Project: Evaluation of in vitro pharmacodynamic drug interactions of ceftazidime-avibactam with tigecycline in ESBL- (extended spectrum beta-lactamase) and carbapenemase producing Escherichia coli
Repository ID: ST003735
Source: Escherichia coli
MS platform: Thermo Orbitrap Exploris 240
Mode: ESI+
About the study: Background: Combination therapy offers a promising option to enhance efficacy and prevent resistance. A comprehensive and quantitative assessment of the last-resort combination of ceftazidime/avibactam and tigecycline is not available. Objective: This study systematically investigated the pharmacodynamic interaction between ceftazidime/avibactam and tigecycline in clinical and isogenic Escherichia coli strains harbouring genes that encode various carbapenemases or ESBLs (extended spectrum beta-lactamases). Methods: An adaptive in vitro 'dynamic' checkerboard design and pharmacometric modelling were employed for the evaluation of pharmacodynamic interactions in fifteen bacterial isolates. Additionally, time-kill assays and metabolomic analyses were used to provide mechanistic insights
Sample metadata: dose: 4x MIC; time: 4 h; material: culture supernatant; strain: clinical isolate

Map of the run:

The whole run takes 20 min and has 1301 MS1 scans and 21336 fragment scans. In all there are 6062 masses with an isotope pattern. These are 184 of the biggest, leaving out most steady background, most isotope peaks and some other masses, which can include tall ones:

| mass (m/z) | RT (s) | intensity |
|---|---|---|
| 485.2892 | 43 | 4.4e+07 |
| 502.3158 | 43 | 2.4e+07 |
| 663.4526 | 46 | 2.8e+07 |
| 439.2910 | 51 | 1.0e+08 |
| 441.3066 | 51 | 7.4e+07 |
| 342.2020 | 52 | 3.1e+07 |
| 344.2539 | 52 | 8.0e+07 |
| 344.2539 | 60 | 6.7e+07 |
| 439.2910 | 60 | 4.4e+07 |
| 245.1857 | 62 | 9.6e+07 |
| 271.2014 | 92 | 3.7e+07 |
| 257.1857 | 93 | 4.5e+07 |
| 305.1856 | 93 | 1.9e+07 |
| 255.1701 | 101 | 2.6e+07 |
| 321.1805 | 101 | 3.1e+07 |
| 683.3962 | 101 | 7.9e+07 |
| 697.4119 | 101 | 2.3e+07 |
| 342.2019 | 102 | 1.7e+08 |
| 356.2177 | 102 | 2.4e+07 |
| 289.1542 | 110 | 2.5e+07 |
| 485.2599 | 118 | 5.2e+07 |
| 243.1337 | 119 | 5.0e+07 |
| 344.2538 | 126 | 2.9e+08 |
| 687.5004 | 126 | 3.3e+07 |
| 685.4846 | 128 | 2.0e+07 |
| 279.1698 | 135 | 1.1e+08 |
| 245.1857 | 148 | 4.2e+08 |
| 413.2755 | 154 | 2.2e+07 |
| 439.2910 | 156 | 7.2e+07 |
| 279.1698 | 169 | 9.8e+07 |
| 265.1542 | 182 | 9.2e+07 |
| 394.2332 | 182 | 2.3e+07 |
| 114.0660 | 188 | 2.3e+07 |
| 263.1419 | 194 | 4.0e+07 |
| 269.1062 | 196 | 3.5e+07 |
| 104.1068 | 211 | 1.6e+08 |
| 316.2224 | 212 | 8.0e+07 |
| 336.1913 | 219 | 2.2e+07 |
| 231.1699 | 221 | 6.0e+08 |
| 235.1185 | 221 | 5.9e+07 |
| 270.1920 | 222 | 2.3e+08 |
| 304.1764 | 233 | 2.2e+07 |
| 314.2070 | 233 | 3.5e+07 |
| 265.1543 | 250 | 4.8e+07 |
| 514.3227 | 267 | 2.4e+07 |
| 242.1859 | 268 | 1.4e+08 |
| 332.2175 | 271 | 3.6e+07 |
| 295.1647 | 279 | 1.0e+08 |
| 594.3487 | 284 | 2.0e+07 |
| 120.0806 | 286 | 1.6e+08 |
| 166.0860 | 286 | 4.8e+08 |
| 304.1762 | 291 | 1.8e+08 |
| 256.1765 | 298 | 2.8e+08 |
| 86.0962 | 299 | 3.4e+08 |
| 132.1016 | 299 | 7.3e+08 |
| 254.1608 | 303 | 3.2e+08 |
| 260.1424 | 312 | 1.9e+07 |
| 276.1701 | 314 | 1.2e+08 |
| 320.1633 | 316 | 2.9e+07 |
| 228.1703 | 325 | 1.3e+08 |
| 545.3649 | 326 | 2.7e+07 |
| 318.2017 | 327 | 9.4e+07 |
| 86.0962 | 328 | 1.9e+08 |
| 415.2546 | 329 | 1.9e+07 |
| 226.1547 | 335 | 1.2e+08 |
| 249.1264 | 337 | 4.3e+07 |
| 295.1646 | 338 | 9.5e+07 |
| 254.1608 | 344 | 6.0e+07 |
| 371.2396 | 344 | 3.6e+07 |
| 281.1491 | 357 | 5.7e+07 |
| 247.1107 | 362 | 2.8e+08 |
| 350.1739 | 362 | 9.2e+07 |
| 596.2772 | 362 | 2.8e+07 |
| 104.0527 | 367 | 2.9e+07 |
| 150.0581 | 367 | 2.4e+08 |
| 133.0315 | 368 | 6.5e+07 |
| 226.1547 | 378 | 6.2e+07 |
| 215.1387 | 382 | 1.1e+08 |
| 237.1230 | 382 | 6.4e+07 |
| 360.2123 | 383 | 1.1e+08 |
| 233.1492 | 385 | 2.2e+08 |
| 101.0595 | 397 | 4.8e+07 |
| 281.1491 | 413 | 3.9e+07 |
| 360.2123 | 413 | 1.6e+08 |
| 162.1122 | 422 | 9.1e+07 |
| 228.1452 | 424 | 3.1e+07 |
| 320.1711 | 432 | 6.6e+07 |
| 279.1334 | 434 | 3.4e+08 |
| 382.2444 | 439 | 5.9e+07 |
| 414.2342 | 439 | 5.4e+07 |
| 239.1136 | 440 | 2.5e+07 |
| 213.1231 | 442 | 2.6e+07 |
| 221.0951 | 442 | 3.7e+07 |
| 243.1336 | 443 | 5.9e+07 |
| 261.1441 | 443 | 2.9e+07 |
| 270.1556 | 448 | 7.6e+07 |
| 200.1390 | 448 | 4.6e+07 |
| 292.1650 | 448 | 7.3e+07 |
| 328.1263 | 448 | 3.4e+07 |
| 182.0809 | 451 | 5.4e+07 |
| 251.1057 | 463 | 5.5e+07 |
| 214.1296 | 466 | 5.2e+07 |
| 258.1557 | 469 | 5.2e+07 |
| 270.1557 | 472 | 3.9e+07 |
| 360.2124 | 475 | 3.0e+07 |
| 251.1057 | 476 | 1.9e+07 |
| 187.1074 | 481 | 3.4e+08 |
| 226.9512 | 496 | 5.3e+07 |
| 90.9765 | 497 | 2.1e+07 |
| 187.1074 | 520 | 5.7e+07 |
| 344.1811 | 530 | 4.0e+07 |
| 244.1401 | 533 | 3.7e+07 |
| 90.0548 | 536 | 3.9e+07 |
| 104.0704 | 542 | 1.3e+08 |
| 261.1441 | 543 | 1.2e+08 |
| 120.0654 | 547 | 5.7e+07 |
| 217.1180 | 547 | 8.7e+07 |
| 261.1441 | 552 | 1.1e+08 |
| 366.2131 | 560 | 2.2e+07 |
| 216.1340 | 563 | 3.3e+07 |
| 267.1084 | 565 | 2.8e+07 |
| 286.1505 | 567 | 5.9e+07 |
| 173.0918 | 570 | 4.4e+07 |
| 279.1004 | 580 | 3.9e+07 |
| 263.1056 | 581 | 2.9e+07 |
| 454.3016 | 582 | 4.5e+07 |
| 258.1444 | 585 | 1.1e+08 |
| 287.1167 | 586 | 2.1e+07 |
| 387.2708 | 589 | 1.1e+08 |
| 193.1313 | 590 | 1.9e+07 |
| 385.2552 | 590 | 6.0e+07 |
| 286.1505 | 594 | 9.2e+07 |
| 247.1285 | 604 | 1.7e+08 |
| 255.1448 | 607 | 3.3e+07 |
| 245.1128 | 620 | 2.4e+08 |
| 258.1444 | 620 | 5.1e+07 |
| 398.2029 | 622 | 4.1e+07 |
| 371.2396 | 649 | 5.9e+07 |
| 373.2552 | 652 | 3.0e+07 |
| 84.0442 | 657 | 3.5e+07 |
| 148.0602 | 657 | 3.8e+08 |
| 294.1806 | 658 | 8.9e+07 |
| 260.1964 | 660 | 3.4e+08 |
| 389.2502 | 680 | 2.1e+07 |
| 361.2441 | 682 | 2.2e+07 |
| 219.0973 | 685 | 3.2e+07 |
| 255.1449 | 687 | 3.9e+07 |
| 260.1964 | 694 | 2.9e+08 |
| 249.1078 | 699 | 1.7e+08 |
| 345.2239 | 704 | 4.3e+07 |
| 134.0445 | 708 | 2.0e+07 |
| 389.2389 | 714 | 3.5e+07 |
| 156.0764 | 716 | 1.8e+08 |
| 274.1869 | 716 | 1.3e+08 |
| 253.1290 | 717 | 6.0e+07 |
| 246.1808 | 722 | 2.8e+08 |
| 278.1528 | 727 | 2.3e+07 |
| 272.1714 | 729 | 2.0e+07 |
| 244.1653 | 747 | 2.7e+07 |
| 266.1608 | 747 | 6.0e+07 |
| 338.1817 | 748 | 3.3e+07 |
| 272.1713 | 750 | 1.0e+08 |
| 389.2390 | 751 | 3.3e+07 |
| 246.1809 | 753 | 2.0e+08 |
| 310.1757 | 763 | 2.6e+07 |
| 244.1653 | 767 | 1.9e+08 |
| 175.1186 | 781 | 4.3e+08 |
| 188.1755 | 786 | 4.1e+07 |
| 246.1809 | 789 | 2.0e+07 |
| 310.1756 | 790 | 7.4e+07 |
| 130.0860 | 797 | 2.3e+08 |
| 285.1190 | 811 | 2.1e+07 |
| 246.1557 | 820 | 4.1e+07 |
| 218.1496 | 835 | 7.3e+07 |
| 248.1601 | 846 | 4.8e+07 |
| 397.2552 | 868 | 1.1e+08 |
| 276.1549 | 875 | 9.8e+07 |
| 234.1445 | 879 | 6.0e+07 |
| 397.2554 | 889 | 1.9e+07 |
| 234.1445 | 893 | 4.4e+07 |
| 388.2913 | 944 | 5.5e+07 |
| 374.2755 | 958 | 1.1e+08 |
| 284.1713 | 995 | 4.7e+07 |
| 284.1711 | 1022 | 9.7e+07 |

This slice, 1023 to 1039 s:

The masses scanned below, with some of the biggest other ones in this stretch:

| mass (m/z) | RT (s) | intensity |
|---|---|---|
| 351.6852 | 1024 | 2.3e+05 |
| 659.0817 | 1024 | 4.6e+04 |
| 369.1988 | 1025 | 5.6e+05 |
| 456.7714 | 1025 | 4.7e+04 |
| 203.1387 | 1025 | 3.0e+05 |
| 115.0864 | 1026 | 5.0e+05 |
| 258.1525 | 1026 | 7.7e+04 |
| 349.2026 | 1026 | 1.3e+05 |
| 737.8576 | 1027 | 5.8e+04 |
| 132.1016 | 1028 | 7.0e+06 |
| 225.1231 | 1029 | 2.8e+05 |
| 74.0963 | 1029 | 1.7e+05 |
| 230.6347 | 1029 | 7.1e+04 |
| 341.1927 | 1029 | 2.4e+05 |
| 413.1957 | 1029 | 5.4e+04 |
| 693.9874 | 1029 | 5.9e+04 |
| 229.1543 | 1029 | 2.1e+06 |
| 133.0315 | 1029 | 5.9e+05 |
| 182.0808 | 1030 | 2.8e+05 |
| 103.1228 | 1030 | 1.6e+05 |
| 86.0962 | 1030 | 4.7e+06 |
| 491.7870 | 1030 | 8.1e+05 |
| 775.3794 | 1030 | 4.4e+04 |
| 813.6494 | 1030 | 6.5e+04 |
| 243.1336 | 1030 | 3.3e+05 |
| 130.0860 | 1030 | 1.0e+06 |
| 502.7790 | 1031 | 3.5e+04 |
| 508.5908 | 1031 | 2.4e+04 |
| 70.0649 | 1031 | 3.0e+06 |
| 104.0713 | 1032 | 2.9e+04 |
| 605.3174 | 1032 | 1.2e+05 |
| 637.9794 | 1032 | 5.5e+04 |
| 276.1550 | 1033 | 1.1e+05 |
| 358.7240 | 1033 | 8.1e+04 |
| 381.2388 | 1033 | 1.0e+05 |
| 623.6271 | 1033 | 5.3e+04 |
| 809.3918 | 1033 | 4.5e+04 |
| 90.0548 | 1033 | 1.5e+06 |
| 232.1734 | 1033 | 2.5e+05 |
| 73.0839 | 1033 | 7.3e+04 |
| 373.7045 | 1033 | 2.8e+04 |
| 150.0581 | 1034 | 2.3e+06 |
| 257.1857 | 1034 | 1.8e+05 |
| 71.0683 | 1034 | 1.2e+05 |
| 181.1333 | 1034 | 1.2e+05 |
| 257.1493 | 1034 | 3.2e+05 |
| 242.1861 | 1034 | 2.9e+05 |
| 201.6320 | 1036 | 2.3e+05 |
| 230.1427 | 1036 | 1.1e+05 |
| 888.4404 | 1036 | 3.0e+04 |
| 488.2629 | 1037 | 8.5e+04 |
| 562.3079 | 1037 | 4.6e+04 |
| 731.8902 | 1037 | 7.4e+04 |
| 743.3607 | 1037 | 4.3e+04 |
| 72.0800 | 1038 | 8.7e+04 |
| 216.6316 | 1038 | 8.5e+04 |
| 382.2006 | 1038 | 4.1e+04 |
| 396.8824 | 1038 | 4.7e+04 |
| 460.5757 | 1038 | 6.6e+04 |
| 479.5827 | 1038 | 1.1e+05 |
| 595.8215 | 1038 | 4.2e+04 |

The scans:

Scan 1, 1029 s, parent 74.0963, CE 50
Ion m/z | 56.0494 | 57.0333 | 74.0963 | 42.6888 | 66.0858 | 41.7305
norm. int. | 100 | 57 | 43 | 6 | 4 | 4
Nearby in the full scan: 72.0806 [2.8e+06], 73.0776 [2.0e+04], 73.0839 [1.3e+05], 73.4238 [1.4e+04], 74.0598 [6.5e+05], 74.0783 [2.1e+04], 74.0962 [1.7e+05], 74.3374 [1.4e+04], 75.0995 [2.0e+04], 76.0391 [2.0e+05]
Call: Tentative composition C4H12N+. Much of the strong signal is not assigned to this ion. The spectrum may be mixed.

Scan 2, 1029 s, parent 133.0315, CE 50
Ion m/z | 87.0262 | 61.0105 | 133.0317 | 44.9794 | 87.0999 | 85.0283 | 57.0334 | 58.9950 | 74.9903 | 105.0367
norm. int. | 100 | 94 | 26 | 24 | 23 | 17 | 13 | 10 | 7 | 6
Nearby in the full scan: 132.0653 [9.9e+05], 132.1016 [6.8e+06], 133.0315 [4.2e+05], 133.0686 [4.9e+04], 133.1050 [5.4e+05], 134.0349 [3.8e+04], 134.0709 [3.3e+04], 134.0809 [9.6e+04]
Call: Likely formula C5H8O2S ([M+H]+, ion C5H9O2S+). The spectrum may be mixed.
Peaks:
- m/z 44.9794 CHS+ loss of C4H8O2
- m/z 57.0334 C3H5O+ loss of C2H4OS
- m/z 58.9950 C2H3S+ loss of C3H6O2
- m/z 61.0105 C2H5S+ loss of C3H4O2
- m/z 74.9903 C2H3OS+ loss of C3H6O
- m/z 85.0283 C4H5O2+ loss of CH4S
- m/z 87.0262 C4H7S+ loss of CH2O2
- m/z 105.0367 C4H9OS+ loss of CO
- m/z 133.0317 C5H9O2S+ (precursor)
Candidates for C5H8O2S [M+H]+, with the chance of each:
- 0.19 3-methylsulfanyloxolan-2-one, CSC1CCOC1=O
- 0.81 other

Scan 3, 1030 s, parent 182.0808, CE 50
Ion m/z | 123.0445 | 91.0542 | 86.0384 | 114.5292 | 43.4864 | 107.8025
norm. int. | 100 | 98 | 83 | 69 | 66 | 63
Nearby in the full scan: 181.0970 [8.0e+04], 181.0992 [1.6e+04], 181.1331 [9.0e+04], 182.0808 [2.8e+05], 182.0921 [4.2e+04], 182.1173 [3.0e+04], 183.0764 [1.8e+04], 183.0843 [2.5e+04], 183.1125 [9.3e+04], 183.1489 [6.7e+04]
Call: The ion is C9H12NO3+. Much of the strong signal is not assigned to this ion.

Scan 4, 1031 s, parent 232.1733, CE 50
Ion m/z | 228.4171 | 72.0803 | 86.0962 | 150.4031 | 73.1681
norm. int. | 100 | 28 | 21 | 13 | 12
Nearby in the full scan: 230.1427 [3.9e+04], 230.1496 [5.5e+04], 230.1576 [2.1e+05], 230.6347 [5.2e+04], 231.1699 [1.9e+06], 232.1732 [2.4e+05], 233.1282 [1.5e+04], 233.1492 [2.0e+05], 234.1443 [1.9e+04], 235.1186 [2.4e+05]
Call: The ion is C11H23N2O3+. What was isolated is the M+1 isotope of that ion.

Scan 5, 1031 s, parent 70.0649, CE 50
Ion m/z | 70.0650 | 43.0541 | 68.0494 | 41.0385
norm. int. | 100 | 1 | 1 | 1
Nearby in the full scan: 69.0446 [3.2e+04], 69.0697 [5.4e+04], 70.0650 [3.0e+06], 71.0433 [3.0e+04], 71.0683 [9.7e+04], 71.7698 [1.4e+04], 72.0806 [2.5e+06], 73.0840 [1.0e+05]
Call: The ion is C4H8N+.
Peaks:
- m/z 41.0385 C3H5+ loss of CH3N
- m/z 43.0541 C3H7+ loss of HCN
- m/z 70.0650 C4H8N+ (precursor)

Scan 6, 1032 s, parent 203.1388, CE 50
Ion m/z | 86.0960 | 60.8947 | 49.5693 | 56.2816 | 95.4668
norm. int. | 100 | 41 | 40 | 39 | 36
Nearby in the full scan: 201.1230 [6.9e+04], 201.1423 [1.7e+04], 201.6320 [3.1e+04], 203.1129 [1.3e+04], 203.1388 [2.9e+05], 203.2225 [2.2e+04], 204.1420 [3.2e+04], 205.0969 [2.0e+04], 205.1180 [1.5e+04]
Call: The ion is C9H19N2O3+. This scan alone may not settle the call. Much of the strong signal is not assigned to this ion.

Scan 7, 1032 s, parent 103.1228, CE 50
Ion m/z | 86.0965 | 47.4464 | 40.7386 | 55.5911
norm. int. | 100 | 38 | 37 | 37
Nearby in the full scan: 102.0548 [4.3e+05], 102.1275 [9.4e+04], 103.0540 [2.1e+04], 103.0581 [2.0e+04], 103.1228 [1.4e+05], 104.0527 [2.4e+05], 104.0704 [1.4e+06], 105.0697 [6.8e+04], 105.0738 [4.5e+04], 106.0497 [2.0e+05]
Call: The ion is C5H15N2+. This scan alone may not settle the call.

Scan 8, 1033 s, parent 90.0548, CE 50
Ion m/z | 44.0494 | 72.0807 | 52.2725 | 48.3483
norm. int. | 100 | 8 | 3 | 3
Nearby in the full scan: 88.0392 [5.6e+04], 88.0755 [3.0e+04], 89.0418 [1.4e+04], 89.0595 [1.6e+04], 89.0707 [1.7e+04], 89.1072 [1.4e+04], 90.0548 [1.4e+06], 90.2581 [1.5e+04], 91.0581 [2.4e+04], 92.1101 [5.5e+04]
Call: Tentatively Alanine, CC(N)C(=O)O (C3H7NO2, [M+H]+). Likely class: Carboxylic acids and derivatives.
Peaks:
- m/z 44.0494 C2H6N+ loss of CH2O2
Candidates for C3H7NO2 [M+H]+, with the chance of each:
- 0.51 Alanine, CC(N)C(=O)O
- 0.13 Sarcosine, CNCC(=O)O
- 0.36 other

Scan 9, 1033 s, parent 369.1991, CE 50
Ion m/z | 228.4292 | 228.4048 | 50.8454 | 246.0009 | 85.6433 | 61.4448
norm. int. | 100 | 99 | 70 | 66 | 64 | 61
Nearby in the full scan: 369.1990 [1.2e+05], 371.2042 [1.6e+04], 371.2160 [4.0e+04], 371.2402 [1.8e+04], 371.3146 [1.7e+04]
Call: Tentative composition C14H25N8O4+. This scan alone may not settle the call. Much of the strong signal is not assigned to this ion.

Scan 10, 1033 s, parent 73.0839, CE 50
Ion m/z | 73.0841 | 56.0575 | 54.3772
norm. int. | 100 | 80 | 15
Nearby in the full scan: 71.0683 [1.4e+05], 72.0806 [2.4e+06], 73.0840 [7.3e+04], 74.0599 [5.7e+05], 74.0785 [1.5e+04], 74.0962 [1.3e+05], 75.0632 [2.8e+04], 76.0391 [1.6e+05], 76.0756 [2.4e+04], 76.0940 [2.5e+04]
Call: The ion is C4H10N+. What was isolated is the M+1 isotope of that ion.

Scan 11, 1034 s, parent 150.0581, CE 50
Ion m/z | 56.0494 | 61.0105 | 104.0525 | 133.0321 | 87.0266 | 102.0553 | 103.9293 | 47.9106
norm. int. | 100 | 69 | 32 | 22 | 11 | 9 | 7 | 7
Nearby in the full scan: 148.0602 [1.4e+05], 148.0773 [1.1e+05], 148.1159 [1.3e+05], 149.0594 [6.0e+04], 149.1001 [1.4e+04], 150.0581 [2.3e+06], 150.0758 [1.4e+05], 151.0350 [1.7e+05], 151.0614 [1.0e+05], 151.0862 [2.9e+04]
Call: [M+H]+, C5H11NO2S, CSCCC(N)C(=O)O, Methionine [level 2]. (Organic acids and derivatives > Carboxylic acids and derivatives).
Peaks:
- m/z 56.0494 C3H6N+ loss of C2H6O2S
- m/z 61.0105 C2H5S+ loss of C3H7NO2
- m/z 102.0553 C4H8NO2+ loss of CH4S
- m/z 104.0525 C4H10NS+ loss of CH2O2
- m/z 133.0321 C5H9O2S+ loss of NH3

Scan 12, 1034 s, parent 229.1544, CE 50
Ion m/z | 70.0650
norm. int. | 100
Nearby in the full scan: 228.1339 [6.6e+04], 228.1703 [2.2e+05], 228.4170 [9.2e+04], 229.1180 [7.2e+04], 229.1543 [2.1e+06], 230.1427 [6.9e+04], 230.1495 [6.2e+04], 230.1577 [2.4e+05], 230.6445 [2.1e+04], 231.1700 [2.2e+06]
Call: The ion is C11H21N2O3+.
Peaks:
- m/z 70.0650 C4H8N+
Candidates for C11H20N2O3 [M+H]+, with the chance of each:
- 0.12 Pro-ile, CCC(C)C(NC(=O)C1CCCN1)C(=O)O
- 0.88 other

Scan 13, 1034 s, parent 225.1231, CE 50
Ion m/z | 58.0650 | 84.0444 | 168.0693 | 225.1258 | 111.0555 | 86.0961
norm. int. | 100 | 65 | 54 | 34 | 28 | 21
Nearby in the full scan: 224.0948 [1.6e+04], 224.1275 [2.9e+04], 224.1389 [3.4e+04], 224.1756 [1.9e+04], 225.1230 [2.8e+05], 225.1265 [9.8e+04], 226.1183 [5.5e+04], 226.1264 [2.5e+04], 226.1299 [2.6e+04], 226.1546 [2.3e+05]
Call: The ion is C11H17N2O3+.
Peaks:
- m/z 58.0650 C3H8N+
- m/z 84.0444 C4H6NO+
- m/z 86.0961 C5H12N+
- m/z 111.0555 C5H7N2O+

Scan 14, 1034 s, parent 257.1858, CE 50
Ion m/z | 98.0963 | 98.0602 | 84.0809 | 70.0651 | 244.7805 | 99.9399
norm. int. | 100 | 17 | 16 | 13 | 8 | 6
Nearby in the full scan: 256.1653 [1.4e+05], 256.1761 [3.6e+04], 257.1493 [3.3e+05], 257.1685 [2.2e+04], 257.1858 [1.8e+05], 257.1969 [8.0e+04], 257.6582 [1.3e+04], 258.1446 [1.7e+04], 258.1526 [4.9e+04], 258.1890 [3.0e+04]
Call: The ion is C13H25N2O3+.
Peaks:
- m/z 70.0651 C4H8N+
- m/z 84.0809 C5H10N+
- m/z 98.0602 C5H8NO+
- m/z 98.0963 C6H12N+

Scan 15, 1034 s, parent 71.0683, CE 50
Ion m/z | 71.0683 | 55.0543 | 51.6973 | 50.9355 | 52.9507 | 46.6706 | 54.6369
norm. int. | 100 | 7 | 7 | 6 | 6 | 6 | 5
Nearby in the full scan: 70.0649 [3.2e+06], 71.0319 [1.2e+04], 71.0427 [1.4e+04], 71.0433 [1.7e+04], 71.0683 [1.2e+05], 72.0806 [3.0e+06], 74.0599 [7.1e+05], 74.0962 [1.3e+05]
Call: The ion is C4H8N+. What was isolated is the M+1 isotope of that ion.

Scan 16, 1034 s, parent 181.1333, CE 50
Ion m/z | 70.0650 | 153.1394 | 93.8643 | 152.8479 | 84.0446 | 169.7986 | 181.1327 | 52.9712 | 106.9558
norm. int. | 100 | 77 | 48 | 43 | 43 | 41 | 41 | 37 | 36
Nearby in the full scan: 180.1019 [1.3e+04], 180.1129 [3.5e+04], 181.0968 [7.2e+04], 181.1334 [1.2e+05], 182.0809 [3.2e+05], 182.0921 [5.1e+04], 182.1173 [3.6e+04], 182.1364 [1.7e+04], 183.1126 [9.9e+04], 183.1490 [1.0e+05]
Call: Tentative composition C10H17N2O+.
Peaks:
- m/z 70.0650 C4H8N+
- m/z 84.0446 C4H6NO+ loss of C6H11N
- m/z 153.1394 C9H17N2+ loss of CO
- m/z 181.1327 C10H17N2O+ (precursor)
Candidates for C10H16N2O [M+H]+, with the chance of each:
- 0.14 Smipine, O=CN1CCCCC1C1=NCCC1
- 0.07 2-(3,4-dihydro-2H-pyrrol-4-yl)piperidine-1-carbaldehyde, O=CN1CCCCC1C1C=NCC1
- 0.79 other

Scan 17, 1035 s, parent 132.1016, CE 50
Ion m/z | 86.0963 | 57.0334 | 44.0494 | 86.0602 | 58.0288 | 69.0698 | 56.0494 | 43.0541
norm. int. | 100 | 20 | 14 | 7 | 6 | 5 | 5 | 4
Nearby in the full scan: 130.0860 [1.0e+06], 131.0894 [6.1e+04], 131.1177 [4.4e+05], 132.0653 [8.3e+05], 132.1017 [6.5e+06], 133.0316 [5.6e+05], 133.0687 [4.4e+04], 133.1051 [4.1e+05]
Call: [M+H]+ of C6H13NO2. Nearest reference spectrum Leucine, CC(C)CC(N)C(=O)O; the fit is partial, so an isomer is as likely. The isomer Norleucine (CCCCC(N)C(=O)O) fits about as well.
Peaks:
- m/z 43.0541 C3H7+ loss of C3H7NO2
- m/z 44.0494 C2H6N+ loss of C4H8O2
- m/z 69.0698 C5H9+ loss of CH5NO2
- m/z 86.0963 C5H12N+ loss of CH2O2

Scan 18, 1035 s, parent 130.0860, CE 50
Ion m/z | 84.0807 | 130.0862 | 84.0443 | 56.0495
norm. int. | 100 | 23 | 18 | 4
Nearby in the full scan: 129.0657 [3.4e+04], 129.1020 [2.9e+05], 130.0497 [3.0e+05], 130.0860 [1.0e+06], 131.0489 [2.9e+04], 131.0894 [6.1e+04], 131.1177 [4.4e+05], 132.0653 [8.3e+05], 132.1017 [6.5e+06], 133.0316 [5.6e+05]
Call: The ion is C6H12NO2+. Likely class: Carboxylic acids and derivatives.
Peaks:
- m/z 84.0443 C4H6NO+ loss of C2H6O
- m/z 84.0807 C5H10N+ loss of CH2O2
- m/z 130.0862 C6H12NO2+ (precursor)

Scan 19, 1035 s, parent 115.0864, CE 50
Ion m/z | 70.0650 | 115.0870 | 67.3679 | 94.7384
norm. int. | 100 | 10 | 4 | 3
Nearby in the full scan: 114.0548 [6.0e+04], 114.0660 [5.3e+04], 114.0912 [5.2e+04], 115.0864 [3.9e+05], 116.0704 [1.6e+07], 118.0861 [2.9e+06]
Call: The ion is C5H11N2O+. Likely class: Carboxylic acids and derivatives. This scan alone may not settle the call.
Peaks:
- m/z 70.0650 C4H8N+ loss of CH3NO
- m/z 115.0870 C5H11N2O+ (precursor)

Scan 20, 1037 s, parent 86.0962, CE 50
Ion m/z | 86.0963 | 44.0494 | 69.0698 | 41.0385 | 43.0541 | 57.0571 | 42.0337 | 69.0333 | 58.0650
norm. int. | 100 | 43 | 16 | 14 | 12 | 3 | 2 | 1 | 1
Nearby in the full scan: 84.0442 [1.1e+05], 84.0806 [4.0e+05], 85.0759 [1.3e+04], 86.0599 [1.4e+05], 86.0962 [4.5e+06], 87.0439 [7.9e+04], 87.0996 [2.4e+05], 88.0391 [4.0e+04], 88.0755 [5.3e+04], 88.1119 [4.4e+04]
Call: The ion is C5H12N+.
Peaks:
- m/z 41.0385 C3H5+ loss of C2H7N
- m/z 42.0337 C2H4N+ loss of C3H8
- m/z 43.0541 C3H7+ loss of C2H5N
- m/z 44.0494 C2H6N+ loss of C3H6
- m/z 69.0698 C5H9+ loss of NH3
- m/z 86.0963 C5H12N+ (precursor)

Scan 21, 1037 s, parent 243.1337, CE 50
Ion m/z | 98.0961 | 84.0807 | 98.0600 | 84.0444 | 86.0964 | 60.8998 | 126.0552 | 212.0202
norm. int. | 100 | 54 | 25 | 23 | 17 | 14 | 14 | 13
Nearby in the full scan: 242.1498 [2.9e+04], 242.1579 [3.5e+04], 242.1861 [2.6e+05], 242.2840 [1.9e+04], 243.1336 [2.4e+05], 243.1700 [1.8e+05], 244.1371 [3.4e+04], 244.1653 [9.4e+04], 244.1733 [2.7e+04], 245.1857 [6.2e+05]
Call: The ion is C11H19N2O4+.
Peaks:
- m/z 84.0444 C4H6NO+
- m/z 84.0807 C5H10N+
- m/z 86.0964 C5H12N+
- m/z 98.0600 C5H8NO+
- m/z 98.0961 C6H12N+
- m/z 126.0552 C6H8NO2+

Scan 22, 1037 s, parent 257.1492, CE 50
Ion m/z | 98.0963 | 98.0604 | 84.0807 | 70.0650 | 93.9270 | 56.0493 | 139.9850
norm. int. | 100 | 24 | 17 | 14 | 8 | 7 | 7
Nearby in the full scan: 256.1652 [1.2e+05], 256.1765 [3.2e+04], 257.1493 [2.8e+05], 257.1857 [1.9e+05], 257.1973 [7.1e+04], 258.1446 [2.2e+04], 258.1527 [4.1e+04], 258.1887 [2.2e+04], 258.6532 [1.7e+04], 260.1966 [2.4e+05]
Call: Likely formula C12H20N2O4 ([M+H]+, ion C12H21N2O4+). Likely class: Carboxylic acids and derivatives.
Peaks:
- m/z 56.0493 C3H6N+
- m/z 70.0650 C4H8N+
- m/z 84.0807 C5H10N+
- m/z 98.0604 C5H8NO+
- m/z 98.0963 C6H12N+
Candidates for C12H20N2O4 [M+H]+, with the chance of each:
- 0.10 CCC(C)C(NC(=O)CN1CCCC1=O)C(=O)O
- 0.06 CC(C)CC(NC(=O)C1CCCN1C=O)C(=O)O (in silico)
- 0.05 CCC(C)C(NC(=O)C1CCCN1C=O)C(=O)O (in silico)
- 0.03 CC(C)CC(NC(=O)CN1CCCC1=O)C(=O)O
- 0.76 other

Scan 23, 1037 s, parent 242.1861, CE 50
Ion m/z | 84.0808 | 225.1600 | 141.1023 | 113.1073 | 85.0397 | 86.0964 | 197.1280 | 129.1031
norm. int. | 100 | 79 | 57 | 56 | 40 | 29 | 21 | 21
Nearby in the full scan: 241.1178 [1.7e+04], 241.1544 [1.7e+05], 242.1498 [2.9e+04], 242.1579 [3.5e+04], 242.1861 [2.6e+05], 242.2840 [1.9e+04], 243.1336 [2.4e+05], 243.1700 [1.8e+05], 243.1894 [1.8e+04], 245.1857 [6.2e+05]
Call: Likely formula C12H23N3O2 ([M+H]+, ion C12H24N3O2+).
Peaks:
- m/z 84.0808 C5H10N+
- m/z 85.0397 C3H5N2O+
- m/z 86.0964 C5H12N+
- m/z 113.1073 C6H13N2+
- m/z 141.1023 C7H13N2O+
- m/z 197.1280 C10H17N2O2+ loss of C2H7N
- m/z 225.1600 C12H21N2O2+ loss of NH3
Candidates for C12H23N3O2 [M+H]+, with the chance of each:
- 0.12 3-(4-aminobutyl)-6-(2-methylpropyl)piperazine-2,5-dione, CC(C)CC1NC(=O)C(CCCCN)NC1=O
- 0.04 3-(4-aminobutyl)-6-[(2S)-butan-2-yl]piperazine-2,5-dione, CCC(C)C1NC(=O)C(CCCCN)NC1=O (in silico)
- 0.84 other

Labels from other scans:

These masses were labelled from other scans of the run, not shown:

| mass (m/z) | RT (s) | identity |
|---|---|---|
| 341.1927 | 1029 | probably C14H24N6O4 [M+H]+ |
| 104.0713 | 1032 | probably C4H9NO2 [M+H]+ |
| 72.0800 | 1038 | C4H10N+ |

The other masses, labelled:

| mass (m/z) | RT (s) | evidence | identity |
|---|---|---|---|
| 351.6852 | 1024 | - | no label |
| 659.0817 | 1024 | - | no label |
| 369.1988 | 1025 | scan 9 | tentatively C14H25N8O4+ (the spectrum may be mixed) |
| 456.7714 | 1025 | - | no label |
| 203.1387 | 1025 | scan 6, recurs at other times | probably C9H19N2O3+ (the spectrum may be mixed) (perhaps background, or a peak's tail) |
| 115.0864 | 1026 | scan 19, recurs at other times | probably C5H11N2O+ (perhaps background, or a peak's tail) |
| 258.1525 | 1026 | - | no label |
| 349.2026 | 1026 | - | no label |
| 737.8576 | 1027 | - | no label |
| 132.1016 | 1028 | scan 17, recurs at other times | tentatively Leucine or an isomer, C6H13NO2 [M+H]+ (perhaps background, or a peak's tail) |
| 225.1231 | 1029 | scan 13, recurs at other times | C11H17N2O3+ (perhaps background, or a peak's tail) |
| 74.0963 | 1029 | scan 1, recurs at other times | tentatively C4H12N+ (the spectrum may be mixed) (perhaps background, or a peak's tail) |
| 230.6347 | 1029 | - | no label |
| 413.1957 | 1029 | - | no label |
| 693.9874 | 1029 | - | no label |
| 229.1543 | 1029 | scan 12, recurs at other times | C11H21N2O3+ (perhaps background, or a peak's tail) |
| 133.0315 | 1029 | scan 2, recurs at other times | probably C5H8O2S [M+H]+ (the spectrum may be mixed) (perhaps background, or a peak's tail) |
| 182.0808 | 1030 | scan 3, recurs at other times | probably C9H12NO3+ (the spectrum may be mixed) (perhaps background, or a peak's tail) |
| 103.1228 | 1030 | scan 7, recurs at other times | probably C5H15N2+ (perhaps background, or a peak's tail) |
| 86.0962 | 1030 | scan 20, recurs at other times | C5H12N+ (perhaps background, or a peak's tail) |
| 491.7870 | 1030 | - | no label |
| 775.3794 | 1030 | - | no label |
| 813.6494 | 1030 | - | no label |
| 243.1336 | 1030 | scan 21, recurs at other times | C11H19N2O4+ (perhaps background, or a peak's tail) |
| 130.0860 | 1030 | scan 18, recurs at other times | C6H12NO2+ (perhaps background, or a peak's tail) |
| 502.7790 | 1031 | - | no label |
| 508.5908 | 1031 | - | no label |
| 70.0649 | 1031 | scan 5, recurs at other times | C4H8N+ (perhaps background, or a peak's tail) |
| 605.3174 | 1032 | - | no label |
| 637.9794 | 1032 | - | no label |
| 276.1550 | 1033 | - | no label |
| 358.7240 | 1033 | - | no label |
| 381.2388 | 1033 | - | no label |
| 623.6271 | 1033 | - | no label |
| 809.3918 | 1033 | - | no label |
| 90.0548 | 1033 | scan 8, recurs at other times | tentatively Alanine, C3H7NO2 [M+H]+ (perhaps background, or a peak's tail) |
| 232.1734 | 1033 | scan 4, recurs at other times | perhaps an isotope peak of C11H23N2O3+ (perhaps background, or a peak's tail) |
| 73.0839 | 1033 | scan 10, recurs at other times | perhaps an isotope peak of C4H10N+ (perhaps background, or a peak's tail) |
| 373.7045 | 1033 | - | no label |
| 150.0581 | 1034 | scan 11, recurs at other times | putatively Methionine, C5H11NO2S [M+H]+ (perhaps background, or a peak's tail) |
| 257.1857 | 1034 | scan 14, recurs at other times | C13H25N2O3+ (perhaps background, or a peak's tail) |
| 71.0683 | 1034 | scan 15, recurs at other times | perhaps an isotope peak of C4H8N+ (perhaps background, or a peak's tail) |
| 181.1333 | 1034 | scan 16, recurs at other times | tentatively C10H17N2O+ (perhaps background, or a peak's tail) |
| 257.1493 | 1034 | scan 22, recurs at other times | probably C12H20N2O4 [M+H]+ (perhaps background, or a peak's tail) |
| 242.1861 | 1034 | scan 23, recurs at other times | probably C12H23N3O2 [M+H]+ (perhaps background, or a peak's tail) |
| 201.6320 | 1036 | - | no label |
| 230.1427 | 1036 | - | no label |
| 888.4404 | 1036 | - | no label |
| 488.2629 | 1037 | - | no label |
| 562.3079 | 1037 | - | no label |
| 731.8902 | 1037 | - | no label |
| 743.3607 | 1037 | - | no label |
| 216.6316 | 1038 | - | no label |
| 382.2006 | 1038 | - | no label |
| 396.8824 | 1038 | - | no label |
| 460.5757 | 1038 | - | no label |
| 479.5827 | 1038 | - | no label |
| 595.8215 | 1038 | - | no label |